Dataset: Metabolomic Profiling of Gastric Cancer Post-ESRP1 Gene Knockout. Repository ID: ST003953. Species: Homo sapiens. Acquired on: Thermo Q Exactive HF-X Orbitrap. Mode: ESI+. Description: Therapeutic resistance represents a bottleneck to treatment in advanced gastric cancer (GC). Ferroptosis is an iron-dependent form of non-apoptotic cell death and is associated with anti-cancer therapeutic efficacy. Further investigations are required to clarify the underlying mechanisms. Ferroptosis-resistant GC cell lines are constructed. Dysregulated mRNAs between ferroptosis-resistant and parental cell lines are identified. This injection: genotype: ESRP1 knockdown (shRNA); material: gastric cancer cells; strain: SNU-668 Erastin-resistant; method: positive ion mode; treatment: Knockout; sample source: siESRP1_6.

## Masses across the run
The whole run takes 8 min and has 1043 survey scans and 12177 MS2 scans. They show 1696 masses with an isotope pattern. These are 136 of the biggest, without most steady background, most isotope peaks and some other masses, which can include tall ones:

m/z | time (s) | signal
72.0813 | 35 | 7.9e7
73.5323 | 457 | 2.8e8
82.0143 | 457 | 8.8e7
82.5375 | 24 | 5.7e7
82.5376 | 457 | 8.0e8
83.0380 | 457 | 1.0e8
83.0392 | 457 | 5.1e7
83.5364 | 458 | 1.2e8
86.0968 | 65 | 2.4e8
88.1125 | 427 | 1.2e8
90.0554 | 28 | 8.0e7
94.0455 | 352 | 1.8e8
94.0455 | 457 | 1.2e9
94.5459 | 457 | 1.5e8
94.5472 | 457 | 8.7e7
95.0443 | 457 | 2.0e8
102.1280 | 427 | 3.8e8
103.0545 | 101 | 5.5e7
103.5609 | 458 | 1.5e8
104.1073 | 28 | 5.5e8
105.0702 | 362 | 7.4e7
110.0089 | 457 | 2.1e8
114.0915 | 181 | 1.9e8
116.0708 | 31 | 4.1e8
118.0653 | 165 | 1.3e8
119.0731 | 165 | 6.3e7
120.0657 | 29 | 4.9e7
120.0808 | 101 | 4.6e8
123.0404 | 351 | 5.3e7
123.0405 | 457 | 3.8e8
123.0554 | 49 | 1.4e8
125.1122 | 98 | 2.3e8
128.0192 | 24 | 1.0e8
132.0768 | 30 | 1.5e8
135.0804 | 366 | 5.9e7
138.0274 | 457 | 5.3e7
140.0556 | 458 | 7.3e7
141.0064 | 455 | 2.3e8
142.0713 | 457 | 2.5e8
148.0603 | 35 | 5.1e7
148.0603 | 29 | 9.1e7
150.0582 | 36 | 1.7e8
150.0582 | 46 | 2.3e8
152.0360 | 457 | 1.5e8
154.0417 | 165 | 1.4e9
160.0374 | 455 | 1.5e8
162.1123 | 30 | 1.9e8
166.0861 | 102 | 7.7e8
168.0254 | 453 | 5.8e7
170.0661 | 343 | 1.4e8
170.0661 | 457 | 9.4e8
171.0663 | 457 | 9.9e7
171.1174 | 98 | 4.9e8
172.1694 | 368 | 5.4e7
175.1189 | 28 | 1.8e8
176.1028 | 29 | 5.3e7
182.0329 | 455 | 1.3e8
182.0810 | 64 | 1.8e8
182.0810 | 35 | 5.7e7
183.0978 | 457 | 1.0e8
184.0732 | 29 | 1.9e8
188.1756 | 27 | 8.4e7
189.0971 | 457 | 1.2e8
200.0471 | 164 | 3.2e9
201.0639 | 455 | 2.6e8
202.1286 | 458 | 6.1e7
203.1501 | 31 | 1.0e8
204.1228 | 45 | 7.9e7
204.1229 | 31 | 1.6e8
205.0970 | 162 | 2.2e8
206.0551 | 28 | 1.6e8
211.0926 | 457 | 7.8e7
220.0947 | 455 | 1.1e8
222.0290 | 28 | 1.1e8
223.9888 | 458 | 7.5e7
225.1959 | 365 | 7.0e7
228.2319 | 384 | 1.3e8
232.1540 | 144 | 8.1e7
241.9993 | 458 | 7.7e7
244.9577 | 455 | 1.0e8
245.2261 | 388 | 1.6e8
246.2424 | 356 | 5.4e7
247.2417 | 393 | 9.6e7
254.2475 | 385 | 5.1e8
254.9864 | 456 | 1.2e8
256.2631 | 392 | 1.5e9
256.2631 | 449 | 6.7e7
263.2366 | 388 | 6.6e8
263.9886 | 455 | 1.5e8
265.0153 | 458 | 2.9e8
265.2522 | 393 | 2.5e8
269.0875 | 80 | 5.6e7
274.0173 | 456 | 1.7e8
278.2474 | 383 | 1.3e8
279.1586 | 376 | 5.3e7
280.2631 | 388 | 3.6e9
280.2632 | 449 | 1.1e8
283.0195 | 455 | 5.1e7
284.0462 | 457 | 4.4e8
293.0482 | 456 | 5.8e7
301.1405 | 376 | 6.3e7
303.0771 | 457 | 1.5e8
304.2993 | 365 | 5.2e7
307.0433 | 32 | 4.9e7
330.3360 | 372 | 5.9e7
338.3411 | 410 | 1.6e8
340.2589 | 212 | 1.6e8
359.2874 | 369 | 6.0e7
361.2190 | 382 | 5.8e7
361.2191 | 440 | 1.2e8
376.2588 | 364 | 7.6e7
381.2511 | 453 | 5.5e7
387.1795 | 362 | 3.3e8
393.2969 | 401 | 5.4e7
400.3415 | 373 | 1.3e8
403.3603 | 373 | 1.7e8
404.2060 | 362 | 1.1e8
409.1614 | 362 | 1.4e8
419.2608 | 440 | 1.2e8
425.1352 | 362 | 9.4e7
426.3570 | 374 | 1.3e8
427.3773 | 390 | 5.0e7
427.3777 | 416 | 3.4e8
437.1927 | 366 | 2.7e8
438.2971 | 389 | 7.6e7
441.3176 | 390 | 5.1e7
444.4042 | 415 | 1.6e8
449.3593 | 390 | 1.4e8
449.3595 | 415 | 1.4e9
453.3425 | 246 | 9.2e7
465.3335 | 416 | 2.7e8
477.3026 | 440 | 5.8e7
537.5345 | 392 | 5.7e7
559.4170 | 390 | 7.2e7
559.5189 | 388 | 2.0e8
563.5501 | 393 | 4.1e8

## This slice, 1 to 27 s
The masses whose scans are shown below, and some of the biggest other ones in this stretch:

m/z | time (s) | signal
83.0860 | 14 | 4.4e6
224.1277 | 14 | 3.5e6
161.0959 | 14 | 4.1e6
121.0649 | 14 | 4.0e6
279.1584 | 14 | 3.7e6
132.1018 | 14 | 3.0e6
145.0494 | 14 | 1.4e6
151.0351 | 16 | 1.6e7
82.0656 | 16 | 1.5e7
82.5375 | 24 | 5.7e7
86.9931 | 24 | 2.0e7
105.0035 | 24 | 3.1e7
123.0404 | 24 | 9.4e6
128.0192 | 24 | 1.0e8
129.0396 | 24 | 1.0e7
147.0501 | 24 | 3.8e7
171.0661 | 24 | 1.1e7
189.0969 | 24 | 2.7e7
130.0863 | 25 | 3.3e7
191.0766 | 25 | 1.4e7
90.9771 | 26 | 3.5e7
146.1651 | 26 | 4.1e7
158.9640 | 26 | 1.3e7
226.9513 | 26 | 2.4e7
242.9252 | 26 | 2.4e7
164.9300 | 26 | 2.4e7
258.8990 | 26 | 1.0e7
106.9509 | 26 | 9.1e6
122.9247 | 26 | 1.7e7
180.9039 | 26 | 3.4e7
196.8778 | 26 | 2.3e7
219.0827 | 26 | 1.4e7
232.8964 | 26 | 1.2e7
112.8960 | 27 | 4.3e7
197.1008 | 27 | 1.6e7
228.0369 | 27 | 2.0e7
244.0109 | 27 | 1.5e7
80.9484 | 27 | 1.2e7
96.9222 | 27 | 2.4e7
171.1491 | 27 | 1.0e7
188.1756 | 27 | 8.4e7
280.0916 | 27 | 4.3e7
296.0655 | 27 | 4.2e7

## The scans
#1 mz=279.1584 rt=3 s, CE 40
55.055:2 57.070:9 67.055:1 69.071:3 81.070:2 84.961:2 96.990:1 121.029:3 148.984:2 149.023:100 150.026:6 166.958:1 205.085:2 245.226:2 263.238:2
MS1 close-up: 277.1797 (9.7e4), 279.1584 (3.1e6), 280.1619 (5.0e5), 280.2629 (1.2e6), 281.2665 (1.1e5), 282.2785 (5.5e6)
Likely formula C16H22O4 ([M+H]+, ion C16H23O4+). Likely class: Benzene and substituted derivatives.
Peaks:
57.070 = C4H9+
149.023 = C8H5O3+

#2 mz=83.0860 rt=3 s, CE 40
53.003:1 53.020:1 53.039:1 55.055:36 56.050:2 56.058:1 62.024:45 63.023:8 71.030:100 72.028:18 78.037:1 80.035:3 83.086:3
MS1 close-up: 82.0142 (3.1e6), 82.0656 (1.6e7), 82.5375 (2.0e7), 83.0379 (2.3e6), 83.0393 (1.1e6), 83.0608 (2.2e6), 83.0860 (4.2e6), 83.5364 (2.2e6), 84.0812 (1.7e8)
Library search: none. No confident formula. Mass differences fit C2H4 to 55.055. Low-mass fragments fit 55.055 C4H7+. The spectrum may be mixed.

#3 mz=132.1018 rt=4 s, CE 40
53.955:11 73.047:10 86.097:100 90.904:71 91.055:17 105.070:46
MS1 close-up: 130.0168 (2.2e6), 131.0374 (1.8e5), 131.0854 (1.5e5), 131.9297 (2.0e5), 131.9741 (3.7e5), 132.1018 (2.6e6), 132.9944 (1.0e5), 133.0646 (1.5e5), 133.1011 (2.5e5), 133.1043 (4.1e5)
Likely formula C6H13NO2 ([M+H]+, ion C6H14NO2+). Some main peaks are unassigned, so the spectrum may be mixed.

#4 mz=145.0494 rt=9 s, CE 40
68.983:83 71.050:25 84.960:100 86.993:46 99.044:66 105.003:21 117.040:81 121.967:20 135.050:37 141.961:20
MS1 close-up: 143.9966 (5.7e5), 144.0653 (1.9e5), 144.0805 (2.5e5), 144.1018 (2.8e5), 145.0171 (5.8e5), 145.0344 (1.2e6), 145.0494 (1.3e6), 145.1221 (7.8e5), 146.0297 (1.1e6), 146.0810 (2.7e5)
Composition C6H9O4+; not identified further. Some main peaks are unassigned, so the spectrum may be mixed. The spectrum may be mixed.

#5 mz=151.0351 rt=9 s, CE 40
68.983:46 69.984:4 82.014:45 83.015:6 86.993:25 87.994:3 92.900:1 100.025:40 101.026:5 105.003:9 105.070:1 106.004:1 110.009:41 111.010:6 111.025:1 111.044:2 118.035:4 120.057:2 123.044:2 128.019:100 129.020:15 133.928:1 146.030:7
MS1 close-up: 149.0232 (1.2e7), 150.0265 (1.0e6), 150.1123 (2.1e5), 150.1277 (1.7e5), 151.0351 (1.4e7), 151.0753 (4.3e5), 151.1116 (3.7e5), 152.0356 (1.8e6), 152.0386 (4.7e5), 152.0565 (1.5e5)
Probably not a sample metabolite as such: magnesium adduct ion, MgC5H7N2O2+.

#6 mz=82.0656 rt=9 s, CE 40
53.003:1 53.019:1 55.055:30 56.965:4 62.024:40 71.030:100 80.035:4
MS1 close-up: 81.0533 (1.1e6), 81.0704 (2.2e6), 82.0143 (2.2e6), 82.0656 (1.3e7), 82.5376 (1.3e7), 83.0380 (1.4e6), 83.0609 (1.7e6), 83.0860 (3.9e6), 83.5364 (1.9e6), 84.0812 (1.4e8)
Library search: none. No confident formula. Low-mass fragments fit 55.055 C4H7+. The spectrum may be mixed.

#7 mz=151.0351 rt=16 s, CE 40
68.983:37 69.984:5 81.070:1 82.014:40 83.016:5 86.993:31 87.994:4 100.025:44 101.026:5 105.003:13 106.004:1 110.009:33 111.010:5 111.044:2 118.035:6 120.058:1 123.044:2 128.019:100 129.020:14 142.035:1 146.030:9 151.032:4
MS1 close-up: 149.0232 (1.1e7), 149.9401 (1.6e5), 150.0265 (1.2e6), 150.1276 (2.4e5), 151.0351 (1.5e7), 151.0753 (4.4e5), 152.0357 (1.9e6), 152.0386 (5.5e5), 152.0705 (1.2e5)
Probably not a sample metabolite as such: magnesium adduct ion, MgC5H7N2O2+.

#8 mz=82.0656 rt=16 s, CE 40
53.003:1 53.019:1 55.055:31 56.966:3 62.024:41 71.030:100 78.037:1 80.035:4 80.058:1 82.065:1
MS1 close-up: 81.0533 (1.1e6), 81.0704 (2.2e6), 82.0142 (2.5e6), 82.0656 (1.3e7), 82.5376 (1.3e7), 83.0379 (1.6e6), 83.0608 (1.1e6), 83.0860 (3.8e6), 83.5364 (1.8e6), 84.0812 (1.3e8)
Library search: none. No confident formula. Mass differences fit HCN to 55.055. Low-mass fragments fit 55.055 C4H7+. The spectrum may be mixed.

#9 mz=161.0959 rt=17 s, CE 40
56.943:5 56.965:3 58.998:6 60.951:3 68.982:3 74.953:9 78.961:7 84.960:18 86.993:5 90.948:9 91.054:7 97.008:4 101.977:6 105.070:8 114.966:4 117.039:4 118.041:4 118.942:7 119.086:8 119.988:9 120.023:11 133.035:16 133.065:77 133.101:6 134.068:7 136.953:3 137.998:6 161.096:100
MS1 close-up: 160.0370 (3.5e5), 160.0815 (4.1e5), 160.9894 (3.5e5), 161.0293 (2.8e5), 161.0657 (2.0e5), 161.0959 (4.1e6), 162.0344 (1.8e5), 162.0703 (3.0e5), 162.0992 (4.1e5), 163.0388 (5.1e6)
Likely formula C11H12O ([M+H]+, ion C11H13O+).
Ranked candidates:
Ethyl 3-phenylpropionate, CCOC(=O)CCc1ccccc1 as [M+H-H2O]+ 7%
1-(4-prop-2-enylphenyl)ethanone, C=CCc1ccc(C(C)=O)cc1 as [M+H]+ 4%
not listed 89%
Peaks:
91.054 = C7H7+ (C4H6O lost)
105.070 = C8H9+ (C3H4O lost)
119.086 = C9H11+ (C2H2O lost)
133.065 = C9H9O+ (C2H4 lost)
133.101 = C10H13+ (CO lost)
161.096 = C11H13O+ (precursor)

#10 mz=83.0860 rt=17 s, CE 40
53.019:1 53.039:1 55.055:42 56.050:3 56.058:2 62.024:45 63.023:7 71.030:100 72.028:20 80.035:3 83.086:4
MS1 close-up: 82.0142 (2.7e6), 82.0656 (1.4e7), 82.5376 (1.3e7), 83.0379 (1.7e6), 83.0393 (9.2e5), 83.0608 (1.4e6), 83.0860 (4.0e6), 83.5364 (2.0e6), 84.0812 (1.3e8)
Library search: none. No confident formula. Mass differences fit C2H4 to 55.055. Low-mass fragments fit 55.055 C4H7+. The spectrum may be mixed.

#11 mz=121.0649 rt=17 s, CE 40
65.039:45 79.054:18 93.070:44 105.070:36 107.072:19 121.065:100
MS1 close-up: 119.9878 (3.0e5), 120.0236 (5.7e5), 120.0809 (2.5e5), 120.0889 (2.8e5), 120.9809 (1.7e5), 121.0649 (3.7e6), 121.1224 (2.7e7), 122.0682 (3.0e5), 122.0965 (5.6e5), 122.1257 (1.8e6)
Ion formula probably C8H9O+. The spectrum may be mixed.
Peaks:
65.039 = C5H5+ (C3H4O lost)
79.054 = C6H7+ (C2H2O lost)
93.070 = C7H9+ (CO lost)
121.065 = C8H9O+ (precursor)

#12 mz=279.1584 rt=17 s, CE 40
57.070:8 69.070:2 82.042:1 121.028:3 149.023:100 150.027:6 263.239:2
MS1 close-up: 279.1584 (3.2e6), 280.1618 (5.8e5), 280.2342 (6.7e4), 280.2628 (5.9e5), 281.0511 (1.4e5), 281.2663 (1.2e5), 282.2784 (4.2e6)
Likely formula C16H22O4 ([M+H]+, ion C16H23O4+). Likely class: Benzene and substituted derivatives.
Peaks:
57.070 = C4H9+
149.023 = C8H5O3+

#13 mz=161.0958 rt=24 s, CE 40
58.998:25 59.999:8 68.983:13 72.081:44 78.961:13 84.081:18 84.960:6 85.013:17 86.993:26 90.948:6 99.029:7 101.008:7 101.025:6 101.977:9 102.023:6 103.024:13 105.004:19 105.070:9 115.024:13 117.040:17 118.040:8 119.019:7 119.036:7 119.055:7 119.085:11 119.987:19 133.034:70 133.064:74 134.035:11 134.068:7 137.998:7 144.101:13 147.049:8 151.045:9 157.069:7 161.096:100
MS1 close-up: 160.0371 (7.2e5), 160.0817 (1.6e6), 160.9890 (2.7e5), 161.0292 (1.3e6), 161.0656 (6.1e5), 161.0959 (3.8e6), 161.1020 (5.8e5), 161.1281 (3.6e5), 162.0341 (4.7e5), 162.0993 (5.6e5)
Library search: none. No confident formula. Mass differences fit C2H4 to 133.064, C2H2O to 119.085. Low-mass fragments fit 119.085 C9H11+, 105.070 C8H9+, 84.081 C5H10N+.

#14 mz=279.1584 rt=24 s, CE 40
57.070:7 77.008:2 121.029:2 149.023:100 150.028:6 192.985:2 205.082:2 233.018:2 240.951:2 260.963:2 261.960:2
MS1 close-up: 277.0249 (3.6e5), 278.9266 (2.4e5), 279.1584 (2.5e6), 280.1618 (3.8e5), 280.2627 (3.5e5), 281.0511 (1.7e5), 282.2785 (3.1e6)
Likely formula C16H22O4 ([M+H]+, ion C16H23O4+). Likely class: Benzene and substituted derivatives.
Peaks:
57.070 = C4H9+
149.023 = C8H5O3+

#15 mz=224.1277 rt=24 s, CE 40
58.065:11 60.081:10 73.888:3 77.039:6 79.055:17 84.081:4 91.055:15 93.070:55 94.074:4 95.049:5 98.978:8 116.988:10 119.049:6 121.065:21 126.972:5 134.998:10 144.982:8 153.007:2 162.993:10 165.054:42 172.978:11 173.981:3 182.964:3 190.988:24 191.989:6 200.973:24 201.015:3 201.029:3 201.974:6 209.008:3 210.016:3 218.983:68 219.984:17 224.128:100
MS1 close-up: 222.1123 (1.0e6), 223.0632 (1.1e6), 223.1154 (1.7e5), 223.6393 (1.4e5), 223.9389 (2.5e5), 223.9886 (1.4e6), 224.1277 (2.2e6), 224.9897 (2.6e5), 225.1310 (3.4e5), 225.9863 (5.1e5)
Ion formula probably C12H18NO3+.

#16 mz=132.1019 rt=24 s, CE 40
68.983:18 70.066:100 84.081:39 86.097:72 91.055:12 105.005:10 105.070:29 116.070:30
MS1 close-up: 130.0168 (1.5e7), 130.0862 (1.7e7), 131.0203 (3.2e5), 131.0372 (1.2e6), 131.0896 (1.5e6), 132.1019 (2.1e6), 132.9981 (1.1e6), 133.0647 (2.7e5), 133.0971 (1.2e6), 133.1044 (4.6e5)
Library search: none. No confident formula. Mass differences fit CH2O2 to 86.097. Low-mass fragments fit 116.070 C5H10NO2+, 86.097 C5H12N+, 84.081 C5H10N+, 70.066 C4H8N+.

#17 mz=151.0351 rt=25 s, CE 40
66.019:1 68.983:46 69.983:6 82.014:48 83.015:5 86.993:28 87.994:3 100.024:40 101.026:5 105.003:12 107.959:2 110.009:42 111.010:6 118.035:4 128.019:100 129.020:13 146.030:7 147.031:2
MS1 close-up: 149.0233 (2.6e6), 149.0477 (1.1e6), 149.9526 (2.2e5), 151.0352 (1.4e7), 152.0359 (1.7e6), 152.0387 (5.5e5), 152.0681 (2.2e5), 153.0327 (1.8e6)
Probably not a sample metabolite as such: magnesium adduct ion, MgC5H7N2O2+.

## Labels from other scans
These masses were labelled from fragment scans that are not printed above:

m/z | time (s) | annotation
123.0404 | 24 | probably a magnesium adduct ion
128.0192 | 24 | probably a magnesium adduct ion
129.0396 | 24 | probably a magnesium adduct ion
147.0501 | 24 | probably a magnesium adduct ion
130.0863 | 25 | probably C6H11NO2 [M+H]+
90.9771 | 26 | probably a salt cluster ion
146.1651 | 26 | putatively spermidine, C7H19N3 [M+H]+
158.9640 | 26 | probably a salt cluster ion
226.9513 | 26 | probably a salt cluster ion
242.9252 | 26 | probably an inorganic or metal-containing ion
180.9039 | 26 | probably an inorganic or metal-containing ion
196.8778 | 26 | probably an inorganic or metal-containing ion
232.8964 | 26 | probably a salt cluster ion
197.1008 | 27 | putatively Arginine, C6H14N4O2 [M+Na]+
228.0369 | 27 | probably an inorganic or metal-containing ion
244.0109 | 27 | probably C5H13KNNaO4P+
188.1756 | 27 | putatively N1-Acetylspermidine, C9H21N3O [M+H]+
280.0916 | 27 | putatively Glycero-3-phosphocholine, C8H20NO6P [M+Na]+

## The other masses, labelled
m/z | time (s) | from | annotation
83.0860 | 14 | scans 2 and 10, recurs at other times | unknown (perhaps background, or a peak's tail)
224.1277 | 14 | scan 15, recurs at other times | tentatively C12H18NO3+ (perhaps background, or a peak's tail)
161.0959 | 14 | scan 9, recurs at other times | probably C11H12O [M+H]+ (perhaps background, or a peak's tail)
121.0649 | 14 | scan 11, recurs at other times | tentatively C8H9O+ (the spectrum may be mixed) (perhaps background, or a peak's tail)
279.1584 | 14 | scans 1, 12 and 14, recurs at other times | probably C16H22O4 [M+H]+ (perhaps background, or a peak's tail)
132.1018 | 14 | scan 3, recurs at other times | probably C6H13NO2 [M+H]+ (the spectrum may be mixed) (perhaps background, or a peak's tail)
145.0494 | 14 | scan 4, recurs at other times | probably C6H9O4+ (the spectrum may be mixed) (perhaps background, or a peak's tail)
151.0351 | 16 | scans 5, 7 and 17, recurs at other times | probably a magnesium adduct ion (perhaps background, or a peak's tail)
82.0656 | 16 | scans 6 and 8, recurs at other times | unknown (perhaps background, or a peak's tail)
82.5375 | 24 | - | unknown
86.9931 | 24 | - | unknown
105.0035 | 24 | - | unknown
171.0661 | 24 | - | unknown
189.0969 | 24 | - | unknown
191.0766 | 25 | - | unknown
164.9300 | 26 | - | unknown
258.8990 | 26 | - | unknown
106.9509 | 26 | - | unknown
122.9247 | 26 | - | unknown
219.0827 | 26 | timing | probably [M+2Na-H]+ of the molecule that gives 197.1008 (putatively Arginine)
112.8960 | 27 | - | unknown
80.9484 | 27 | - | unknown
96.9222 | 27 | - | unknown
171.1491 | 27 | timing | probably [M+H-NH3]+ of the molecule that gives 188.1756 (putatively N1-Acetylspermidine)
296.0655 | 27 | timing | probably [M+K]+ of the molecule that gives 280.0916 (putatively Glycero-3-phosphocholine)

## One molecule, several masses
- At 27 s, 2 masses probably come from one molecule, putatively Arginine (C6H14N4O2): 197.1008 [M+Na]+ and 219.0827 [M+2Na-H]+.
- At 27 s, 2 masses probably come from one molecule, putatively N1-Acetylspermidine (C9H21N3O): 188.1756 [M+H]+ and 171.1491 [M+H-NH3]+.
- At 27 s, 2 masses probably come from one molecule, putatively Glycero-3-phosphocholine (C8H20NO6P): 280.0916 [M+Na]+ and 296.0655 [M+K]+.